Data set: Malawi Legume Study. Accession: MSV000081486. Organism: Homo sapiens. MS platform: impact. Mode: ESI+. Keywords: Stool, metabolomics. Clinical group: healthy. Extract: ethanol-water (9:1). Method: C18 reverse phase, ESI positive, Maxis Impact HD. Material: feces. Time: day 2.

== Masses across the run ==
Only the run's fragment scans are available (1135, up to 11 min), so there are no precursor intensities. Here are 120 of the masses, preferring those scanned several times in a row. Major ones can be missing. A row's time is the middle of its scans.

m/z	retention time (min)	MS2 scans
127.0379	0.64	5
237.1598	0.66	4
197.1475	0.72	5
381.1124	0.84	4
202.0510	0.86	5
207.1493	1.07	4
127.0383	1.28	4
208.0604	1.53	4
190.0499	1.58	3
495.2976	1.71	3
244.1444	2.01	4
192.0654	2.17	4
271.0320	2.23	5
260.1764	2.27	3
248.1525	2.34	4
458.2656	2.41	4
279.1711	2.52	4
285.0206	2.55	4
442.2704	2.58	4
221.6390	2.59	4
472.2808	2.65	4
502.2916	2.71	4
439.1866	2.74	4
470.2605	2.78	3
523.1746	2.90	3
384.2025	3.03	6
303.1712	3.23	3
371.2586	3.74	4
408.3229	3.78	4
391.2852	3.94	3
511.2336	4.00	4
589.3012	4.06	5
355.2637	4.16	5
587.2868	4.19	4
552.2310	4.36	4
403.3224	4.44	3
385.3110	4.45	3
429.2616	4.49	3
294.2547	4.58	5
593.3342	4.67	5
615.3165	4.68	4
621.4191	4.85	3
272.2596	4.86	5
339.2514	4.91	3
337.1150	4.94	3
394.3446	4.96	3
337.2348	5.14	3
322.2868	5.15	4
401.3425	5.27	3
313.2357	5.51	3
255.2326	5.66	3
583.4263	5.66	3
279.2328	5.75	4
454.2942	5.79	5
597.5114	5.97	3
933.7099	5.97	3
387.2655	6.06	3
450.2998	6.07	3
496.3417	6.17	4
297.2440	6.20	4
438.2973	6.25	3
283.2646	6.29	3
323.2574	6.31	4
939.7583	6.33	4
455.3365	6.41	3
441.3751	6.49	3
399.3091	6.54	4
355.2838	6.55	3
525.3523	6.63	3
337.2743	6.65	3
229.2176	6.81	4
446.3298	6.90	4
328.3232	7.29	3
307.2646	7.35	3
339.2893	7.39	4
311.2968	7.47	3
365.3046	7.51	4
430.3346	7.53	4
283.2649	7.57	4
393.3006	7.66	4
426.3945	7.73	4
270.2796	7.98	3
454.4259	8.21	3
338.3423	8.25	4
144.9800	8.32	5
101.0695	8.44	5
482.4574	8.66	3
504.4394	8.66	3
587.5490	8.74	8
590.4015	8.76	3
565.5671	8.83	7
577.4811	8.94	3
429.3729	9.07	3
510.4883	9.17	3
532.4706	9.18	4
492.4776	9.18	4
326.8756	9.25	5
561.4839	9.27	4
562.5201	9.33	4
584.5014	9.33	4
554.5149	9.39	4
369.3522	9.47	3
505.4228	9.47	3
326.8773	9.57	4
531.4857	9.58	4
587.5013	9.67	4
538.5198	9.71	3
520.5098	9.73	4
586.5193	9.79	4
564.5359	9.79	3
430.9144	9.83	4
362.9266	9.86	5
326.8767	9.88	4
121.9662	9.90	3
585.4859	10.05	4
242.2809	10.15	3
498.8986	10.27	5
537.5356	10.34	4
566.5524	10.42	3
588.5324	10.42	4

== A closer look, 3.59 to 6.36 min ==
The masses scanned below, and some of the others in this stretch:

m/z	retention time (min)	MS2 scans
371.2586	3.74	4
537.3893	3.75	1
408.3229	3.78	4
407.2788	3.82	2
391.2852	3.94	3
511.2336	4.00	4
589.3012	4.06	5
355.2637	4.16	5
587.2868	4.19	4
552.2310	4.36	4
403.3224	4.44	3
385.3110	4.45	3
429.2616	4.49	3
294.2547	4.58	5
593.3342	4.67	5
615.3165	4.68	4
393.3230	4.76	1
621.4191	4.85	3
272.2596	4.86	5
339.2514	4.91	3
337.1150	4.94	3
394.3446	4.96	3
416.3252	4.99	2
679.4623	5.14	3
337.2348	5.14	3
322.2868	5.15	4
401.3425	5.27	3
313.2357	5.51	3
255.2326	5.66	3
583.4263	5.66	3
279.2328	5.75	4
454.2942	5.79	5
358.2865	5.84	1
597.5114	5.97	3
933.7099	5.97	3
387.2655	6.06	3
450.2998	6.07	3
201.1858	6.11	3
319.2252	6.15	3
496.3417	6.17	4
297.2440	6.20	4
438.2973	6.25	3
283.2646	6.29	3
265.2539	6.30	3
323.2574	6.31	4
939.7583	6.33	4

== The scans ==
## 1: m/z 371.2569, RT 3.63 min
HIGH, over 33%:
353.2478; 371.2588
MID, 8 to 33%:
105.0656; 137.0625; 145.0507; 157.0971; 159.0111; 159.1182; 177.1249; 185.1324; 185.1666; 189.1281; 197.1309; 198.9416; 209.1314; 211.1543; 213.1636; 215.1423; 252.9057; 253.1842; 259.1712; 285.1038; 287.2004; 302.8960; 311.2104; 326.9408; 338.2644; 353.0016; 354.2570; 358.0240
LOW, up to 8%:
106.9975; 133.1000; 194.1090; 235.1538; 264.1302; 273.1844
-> Composition C24H35O3+; not identified further. A better scan would help confirm this.
Fragment ions: 133.1000 = C10H13+ | 159.1182 = C12H15+ | 185.1324 = C14H17+ | 189.1281 = C13H17O+ | 197.1309 = C15H17+ | 209.1314 = C16H17+ | 213.1636 = C16H21+ | 215.1423 = C15H19O+ | 259.1712 = C17H23O2+ | 273.1844 = C18H25O2+ | 287.2004 = C19H27O2+ | 353.2478 = C24H33O2+ | 371.2588 = C24H35O3+ (precursor)

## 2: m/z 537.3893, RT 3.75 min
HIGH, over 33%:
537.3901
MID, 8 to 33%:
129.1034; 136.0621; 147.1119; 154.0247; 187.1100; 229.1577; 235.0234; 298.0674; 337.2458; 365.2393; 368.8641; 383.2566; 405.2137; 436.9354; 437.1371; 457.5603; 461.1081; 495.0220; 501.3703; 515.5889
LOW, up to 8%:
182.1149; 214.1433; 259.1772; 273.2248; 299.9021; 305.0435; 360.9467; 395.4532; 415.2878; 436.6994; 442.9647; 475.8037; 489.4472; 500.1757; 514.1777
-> Composition C30H53N2O6+; not identified further. A better scan would help confirm this.

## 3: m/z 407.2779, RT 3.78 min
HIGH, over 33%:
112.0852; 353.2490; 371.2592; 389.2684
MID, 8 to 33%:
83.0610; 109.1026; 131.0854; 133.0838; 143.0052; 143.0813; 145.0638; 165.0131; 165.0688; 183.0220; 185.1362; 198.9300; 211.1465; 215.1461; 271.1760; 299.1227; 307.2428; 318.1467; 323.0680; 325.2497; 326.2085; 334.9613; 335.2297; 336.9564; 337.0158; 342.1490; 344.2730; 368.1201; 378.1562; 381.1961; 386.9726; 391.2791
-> Tentative composition C24H39O5+. Some main peaks are unassigned, so the spectrum may be mixed.

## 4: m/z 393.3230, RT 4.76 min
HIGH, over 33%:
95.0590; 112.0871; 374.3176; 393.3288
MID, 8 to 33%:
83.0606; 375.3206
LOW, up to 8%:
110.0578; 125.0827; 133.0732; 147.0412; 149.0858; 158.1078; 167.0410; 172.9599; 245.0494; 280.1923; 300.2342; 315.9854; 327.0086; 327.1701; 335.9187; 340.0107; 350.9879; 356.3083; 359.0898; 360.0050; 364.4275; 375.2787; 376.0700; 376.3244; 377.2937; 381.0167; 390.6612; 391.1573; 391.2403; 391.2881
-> Tentative composition C22H41N4O2+.

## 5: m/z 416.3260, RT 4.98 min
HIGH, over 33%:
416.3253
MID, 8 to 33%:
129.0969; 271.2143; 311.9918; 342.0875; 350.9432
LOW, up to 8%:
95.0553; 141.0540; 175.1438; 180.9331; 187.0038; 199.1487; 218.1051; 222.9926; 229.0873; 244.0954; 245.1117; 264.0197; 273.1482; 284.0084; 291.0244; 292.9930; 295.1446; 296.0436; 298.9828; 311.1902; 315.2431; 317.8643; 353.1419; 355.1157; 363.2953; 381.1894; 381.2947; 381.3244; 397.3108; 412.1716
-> Composition C23H43N3NaO2+; not identified further. This ion alone may not settle the call.

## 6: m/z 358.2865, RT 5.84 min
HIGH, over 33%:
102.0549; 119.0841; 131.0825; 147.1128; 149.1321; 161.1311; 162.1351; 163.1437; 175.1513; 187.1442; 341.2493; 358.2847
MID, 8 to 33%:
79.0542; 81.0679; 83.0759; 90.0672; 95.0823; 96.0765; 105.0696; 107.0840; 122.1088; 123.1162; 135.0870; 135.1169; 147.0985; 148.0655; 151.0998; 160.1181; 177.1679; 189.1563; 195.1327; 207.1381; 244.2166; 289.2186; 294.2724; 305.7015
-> Small ions: 135.1169 C10H15+, 102.0549 C4H8NO2+.

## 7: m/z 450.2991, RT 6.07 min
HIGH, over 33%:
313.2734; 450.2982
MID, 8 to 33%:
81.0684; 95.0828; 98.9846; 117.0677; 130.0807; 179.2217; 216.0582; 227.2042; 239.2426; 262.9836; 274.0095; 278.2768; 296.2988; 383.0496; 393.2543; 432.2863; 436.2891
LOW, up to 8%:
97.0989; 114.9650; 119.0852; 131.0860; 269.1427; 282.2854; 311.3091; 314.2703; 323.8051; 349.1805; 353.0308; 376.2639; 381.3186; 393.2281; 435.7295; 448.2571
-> Tentatively the lipid LPE O-17:2 (C22H44NO6P, [M+H]+). A better scan would help confirm this.
Fragment ions: 81.0684 = C6H9+ | 98.9846 = H4O4P+ | 119.0852 = C9H11+ | 131.0860 = C10H11+ | 313.2734 = C19H37O3+ | 314.2703 = C18H36NO3+ | 349.1805 = C16H30O6P+ | 376.2639 = C19H39NO4P+ | 432.2863 = C22H43NO5P+ | 450.2982 = C22H45NO6P+ (precursor)

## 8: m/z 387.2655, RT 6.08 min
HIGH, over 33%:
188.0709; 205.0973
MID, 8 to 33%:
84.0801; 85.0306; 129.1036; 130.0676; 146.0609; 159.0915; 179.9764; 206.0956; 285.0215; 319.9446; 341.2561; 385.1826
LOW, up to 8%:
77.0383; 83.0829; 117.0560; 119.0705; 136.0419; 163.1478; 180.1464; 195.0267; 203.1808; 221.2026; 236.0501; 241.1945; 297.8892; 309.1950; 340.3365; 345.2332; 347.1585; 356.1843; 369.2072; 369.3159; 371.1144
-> Tentatively N-Lauroyl Tryptophan, CCCCCCCCCCCC(=O)NC(Cc1c[nH]c2ccccc12)C(=O)O or a related isomer (C23H34N2O3, [M+H]+). Likely class: Carboxylic acids and derivatives.
Fragment ions: 77.0383 = C6H5+ | 84.0801 = C5H10N+ | 117.0560 = C5H9O3+ | 119.0705 = C5H11O3+ | 129.1036 = C6H13N2O+ | 146.0609 = C9H8NO+ | 159.0915 = C10H11N2+ | 163.1478 = C12H19+ | 188.0709 = C11H10NO2+ | 203.1808 = C15H23+ | 205.0973 = C11H13N2O2+ | 206.0956 = C15H12N+ | 221.2026 = C14H25N2+ | 241.1945 = C18H25+ | 309.1950 = C20H25N2O+ | 341.2561 = C22H33N2O+

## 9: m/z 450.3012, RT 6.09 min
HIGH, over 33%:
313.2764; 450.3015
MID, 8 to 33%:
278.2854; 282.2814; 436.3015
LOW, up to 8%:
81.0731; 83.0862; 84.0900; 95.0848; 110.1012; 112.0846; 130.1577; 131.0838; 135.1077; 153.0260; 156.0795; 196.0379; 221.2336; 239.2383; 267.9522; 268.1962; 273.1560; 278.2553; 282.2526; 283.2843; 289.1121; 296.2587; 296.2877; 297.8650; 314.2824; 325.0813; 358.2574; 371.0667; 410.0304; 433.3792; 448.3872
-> Tentatively the lipid LPE O-17:2 (C22H44NO6P, [M+H]+). A better scan would help confirm this.
Fragment ions: 83.0862 = C6H11+ | 95.0848 = C7H11+ | 130.1577 = C8H20N+ | 239.2383 = C16H31O+ | 278.2854 = C19H36N+ | 282.2814 = C18H36NO+ | 296.2587 = C18H34NO2+ | 313.2764 = C19H37O3+ | 450.3015 = C22H45NO6P+ (precursor)

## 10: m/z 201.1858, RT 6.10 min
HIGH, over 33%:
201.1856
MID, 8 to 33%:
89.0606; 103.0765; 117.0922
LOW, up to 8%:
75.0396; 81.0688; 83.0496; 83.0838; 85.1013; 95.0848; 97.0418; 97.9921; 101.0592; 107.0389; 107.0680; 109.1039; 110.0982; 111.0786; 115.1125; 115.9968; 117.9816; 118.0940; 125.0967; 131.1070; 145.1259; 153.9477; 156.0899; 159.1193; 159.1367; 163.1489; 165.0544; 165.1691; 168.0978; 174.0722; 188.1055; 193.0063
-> Ion C12H25O2+, likely [M+H]+ of C12H24O2; structure open.
Fragment ions: 81.0688 = C6H9+ | 83.0496 = C5H7O+ | 85.1013 = C6H13+ | 95.0848 = C7H11+ | 101.0592 = C5H9O2+ | 103.0765 = C5H11O2+ | 115.1125 = C7H15O+ | 117.0922 = C6H13O2+ | 131.1070 = C7H15O2+ | 159.1367 = C9H19O2+ | 201.1856 = C12H25O2+ (precursor)

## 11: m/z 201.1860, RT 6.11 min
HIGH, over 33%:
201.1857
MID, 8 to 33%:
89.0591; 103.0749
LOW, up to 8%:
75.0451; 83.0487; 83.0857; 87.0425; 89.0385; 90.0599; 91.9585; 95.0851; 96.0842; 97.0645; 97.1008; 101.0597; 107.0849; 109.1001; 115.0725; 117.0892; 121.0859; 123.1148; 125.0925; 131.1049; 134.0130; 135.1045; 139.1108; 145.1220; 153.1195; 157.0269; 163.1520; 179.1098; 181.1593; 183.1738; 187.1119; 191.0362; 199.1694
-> Ion C12H25O2+, likely [M+H]+ of C12H24O2; structure open. Likely class: Fatty Acyls.
Fragment ions: 75.0451 = C3H7O2+ | 83.0487 = C5H7O+ | 83.0857 = C6H11+ | 87.0425 = C4H7O2+ | 95.0851 = C7H11+ | 97.0645 = C6H9O+ | 97.1008 = C7H13+ | 101.0597 = C5H9O2+ | 103.0749 = C5H11O2+ | 107.0849 = C8H11+ | 109.1001 = C8H13+ | 139.1108 = C9H15O+ | 145.1220 = C8H17O2+ | 183.1738 = C12H23O+ | 201.1857 = C12H25O2+ (precursor)

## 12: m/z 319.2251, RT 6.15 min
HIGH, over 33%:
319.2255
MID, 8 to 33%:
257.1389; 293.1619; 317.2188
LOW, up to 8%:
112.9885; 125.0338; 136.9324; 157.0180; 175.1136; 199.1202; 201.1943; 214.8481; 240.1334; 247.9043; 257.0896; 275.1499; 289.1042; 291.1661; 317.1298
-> Tentative composition C20H31O3+. A better scan would help confirm this.

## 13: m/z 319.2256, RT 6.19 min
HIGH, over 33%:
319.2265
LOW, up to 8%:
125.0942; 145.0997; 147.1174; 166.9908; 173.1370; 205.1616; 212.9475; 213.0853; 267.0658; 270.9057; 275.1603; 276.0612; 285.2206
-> Tentative composition C20H31O3+. A better scan would help confirm this.

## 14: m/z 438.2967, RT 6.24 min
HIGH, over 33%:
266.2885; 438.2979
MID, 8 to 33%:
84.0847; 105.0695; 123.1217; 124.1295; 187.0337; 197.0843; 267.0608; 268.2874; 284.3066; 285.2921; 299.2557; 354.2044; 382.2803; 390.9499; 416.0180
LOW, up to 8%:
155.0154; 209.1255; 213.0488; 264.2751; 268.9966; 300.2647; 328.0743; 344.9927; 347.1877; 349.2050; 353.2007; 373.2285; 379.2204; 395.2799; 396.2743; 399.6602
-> Composition C21H45NO6P+; not identified further. A better scan would help confirm this.

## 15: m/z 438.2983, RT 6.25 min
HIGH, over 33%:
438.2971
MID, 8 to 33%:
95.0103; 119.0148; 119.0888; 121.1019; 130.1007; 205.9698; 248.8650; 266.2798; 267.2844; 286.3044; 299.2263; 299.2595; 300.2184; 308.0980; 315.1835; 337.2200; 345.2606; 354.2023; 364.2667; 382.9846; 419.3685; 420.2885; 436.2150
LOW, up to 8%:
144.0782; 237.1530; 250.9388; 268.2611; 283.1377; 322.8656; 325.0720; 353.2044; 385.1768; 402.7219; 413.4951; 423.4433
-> Composition C21H45NO6P+; not identified further. A better scan would help confirm this.

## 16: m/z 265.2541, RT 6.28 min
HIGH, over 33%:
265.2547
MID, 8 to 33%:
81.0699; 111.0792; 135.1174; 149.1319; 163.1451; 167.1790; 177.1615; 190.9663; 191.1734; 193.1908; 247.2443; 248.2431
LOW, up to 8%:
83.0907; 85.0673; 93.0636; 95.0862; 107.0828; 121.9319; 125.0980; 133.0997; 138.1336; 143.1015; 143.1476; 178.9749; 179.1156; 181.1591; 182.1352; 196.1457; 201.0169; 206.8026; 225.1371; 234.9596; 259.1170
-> Composition C18H33O+; not identified further.

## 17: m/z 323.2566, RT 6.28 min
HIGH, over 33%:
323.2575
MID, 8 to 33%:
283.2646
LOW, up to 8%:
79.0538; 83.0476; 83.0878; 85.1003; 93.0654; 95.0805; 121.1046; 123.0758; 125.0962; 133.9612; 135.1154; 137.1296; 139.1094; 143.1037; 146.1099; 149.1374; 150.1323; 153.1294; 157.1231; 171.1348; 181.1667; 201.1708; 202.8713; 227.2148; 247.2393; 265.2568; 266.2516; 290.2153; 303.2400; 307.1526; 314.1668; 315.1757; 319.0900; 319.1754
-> Tentative composition C20H35O3+. A better scan would help confirm this.

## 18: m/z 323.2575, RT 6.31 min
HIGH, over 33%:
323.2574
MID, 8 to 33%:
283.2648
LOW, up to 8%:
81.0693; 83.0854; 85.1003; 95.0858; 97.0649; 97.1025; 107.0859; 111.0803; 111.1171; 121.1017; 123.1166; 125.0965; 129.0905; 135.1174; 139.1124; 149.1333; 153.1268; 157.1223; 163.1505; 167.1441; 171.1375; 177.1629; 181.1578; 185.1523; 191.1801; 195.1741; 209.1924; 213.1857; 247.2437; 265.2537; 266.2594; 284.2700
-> Tentative composition C18H36NaO3+.
Fragment ions: 81.0693 = C6H9+ | 83.0854 = C6H11+ | 85.1003 = C6H13+ | 95.0858 = C7H11+ | 97.0649 = C6H9O+ | 97.1025 = C7H13+ | 107.0859 = C8H11+ | 111.0803 = C7H11O+ | 111.1171 = C8H15+ | 121.1017 = C9H13+ | 123.1166 = C9H15+ | 125.0965 = C8H13O+ | 129.0905 = C7H13O2+ | 135.1174 = C10H15+ | 139.1124 = C9H15O+ | 149.1333 = C11H17+ | 153.1268 = C10H17O+ | 157.1223 = C9H17O2+ | 167.1441 = C11H19O+ | 171.1375 = C10H19O2+ | 185.1523 = C11H21O2+ | 195.1741 = C13H23O+ | 213.1857 = C13H25O2+ | 247.2437 = C18H31+ | 265.2537 = C18H33O+ | 283.2648 = C18H35O2+ | 323.2574 = C18H36NaO3+ (precursor)

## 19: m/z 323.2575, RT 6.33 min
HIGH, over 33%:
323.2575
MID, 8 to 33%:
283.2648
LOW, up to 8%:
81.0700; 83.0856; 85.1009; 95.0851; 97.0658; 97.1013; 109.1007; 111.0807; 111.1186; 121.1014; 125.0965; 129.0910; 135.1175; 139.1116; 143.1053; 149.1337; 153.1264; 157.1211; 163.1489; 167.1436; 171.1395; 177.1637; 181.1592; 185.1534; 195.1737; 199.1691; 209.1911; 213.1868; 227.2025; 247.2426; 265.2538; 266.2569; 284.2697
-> Tentative composition C18H36NaO3+.
Fragment ions: 81.0700 = C6H9+ | 83.0856 = C6H11+ | 85.1009 = C6H13+ | 95.0851 = C7H11+ | 97.0658 = C6H9O+ | 97.1013 = C7H13+ | 109.1007 = C8H13+ | 111.0807 = C7H11O+ | 121.1014 = C9H13+ | 125.0965 = C8H13O+ | 129.0910 = C7H13O2+ | 135.1175 = C10H15+ | 139.1116 = C9H15O+ | 143.1053 = C8H15O2+ | 149.1337 = C11H17+ | 157.1211 = C9H17O2+ | 163.1489 = C12H19+ | 167.1436 = C11H19O+ | 171.1395 = C10H19O2+ | 177.1637 = C13H21+ | 181.1592 = C12H21O+ | 185.1534 = C11H21O2+ | 199.1691 = C12H23O2+ | 209.1911 = C14H25O+ | 213.1868 = C13H25O2+ | 227.2025 = C14H27O2+ | 247.2426 = C18H31+ | 265.2538 = C18H33O+ | 283.2648 = C18H35O2+ | 323.2575 = C18H36NaO3+ (precursor)

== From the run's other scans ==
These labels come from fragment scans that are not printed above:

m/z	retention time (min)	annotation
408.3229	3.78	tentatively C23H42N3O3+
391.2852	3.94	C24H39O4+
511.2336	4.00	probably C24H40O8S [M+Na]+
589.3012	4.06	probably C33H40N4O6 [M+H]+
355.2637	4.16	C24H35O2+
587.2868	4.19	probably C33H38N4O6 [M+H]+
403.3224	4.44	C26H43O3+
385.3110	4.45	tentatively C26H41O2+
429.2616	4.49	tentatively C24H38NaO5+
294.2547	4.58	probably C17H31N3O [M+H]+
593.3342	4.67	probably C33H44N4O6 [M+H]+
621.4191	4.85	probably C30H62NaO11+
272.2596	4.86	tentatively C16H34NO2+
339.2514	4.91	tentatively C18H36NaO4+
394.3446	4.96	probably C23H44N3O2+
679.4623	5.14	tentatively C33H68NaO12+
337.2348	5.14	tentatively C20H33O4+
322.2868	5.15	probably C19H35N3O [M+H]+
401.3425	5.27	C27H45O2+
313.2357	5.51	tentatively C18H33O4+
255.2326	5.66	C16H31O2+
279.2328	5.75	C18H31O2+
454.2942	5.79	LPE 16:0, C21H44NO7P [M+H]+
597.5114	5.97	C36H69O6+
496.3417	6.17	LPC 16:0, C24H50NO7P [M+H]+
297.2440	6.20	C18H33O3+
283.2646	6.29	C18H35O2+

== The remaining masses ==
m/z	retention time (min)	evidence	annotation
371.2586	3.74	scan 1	probably C24H35O3+
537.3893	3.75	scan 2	probably C30H53N2O6+
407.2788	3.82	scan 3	tentatively C24H39O5+ (the spectrum may be mixed)
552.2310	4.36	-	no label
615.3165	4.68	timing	probably [M+Na]+ of the molecule that gives 593.3342 (C33H44N4O6)
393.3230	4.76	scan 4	tentatively C22H41N4O2+
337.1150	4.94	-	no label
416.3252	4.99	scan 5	probably C23H43N3NaO2+
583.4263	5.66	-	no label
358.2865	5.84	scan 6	no label
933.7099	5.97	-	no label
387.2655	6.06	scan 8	tentatively N-Lauroyl Tryptophan or an isomer, C23H34N2O3 [M+H]+
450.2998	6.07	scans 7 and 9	tentatively LPE O-17:2, C22H44NO6P [M+H]+
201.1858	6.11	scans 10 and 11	probably C12H24O2 [M+H]+
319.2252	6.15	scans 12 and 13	tentatively C20H31O3+
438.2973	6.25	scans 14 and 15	probably C21H45NO6P+
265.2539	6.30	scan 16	probably C18H33O+
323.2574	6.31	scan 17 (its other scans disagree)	tentatively C20H35O3+
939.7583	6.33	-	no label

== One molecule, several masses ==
- At 4.67 min, 2 masses probably come from one molecule, C33H44N4O6: 593.3342 [M+H]+ and 615.3165 [M+Na]+.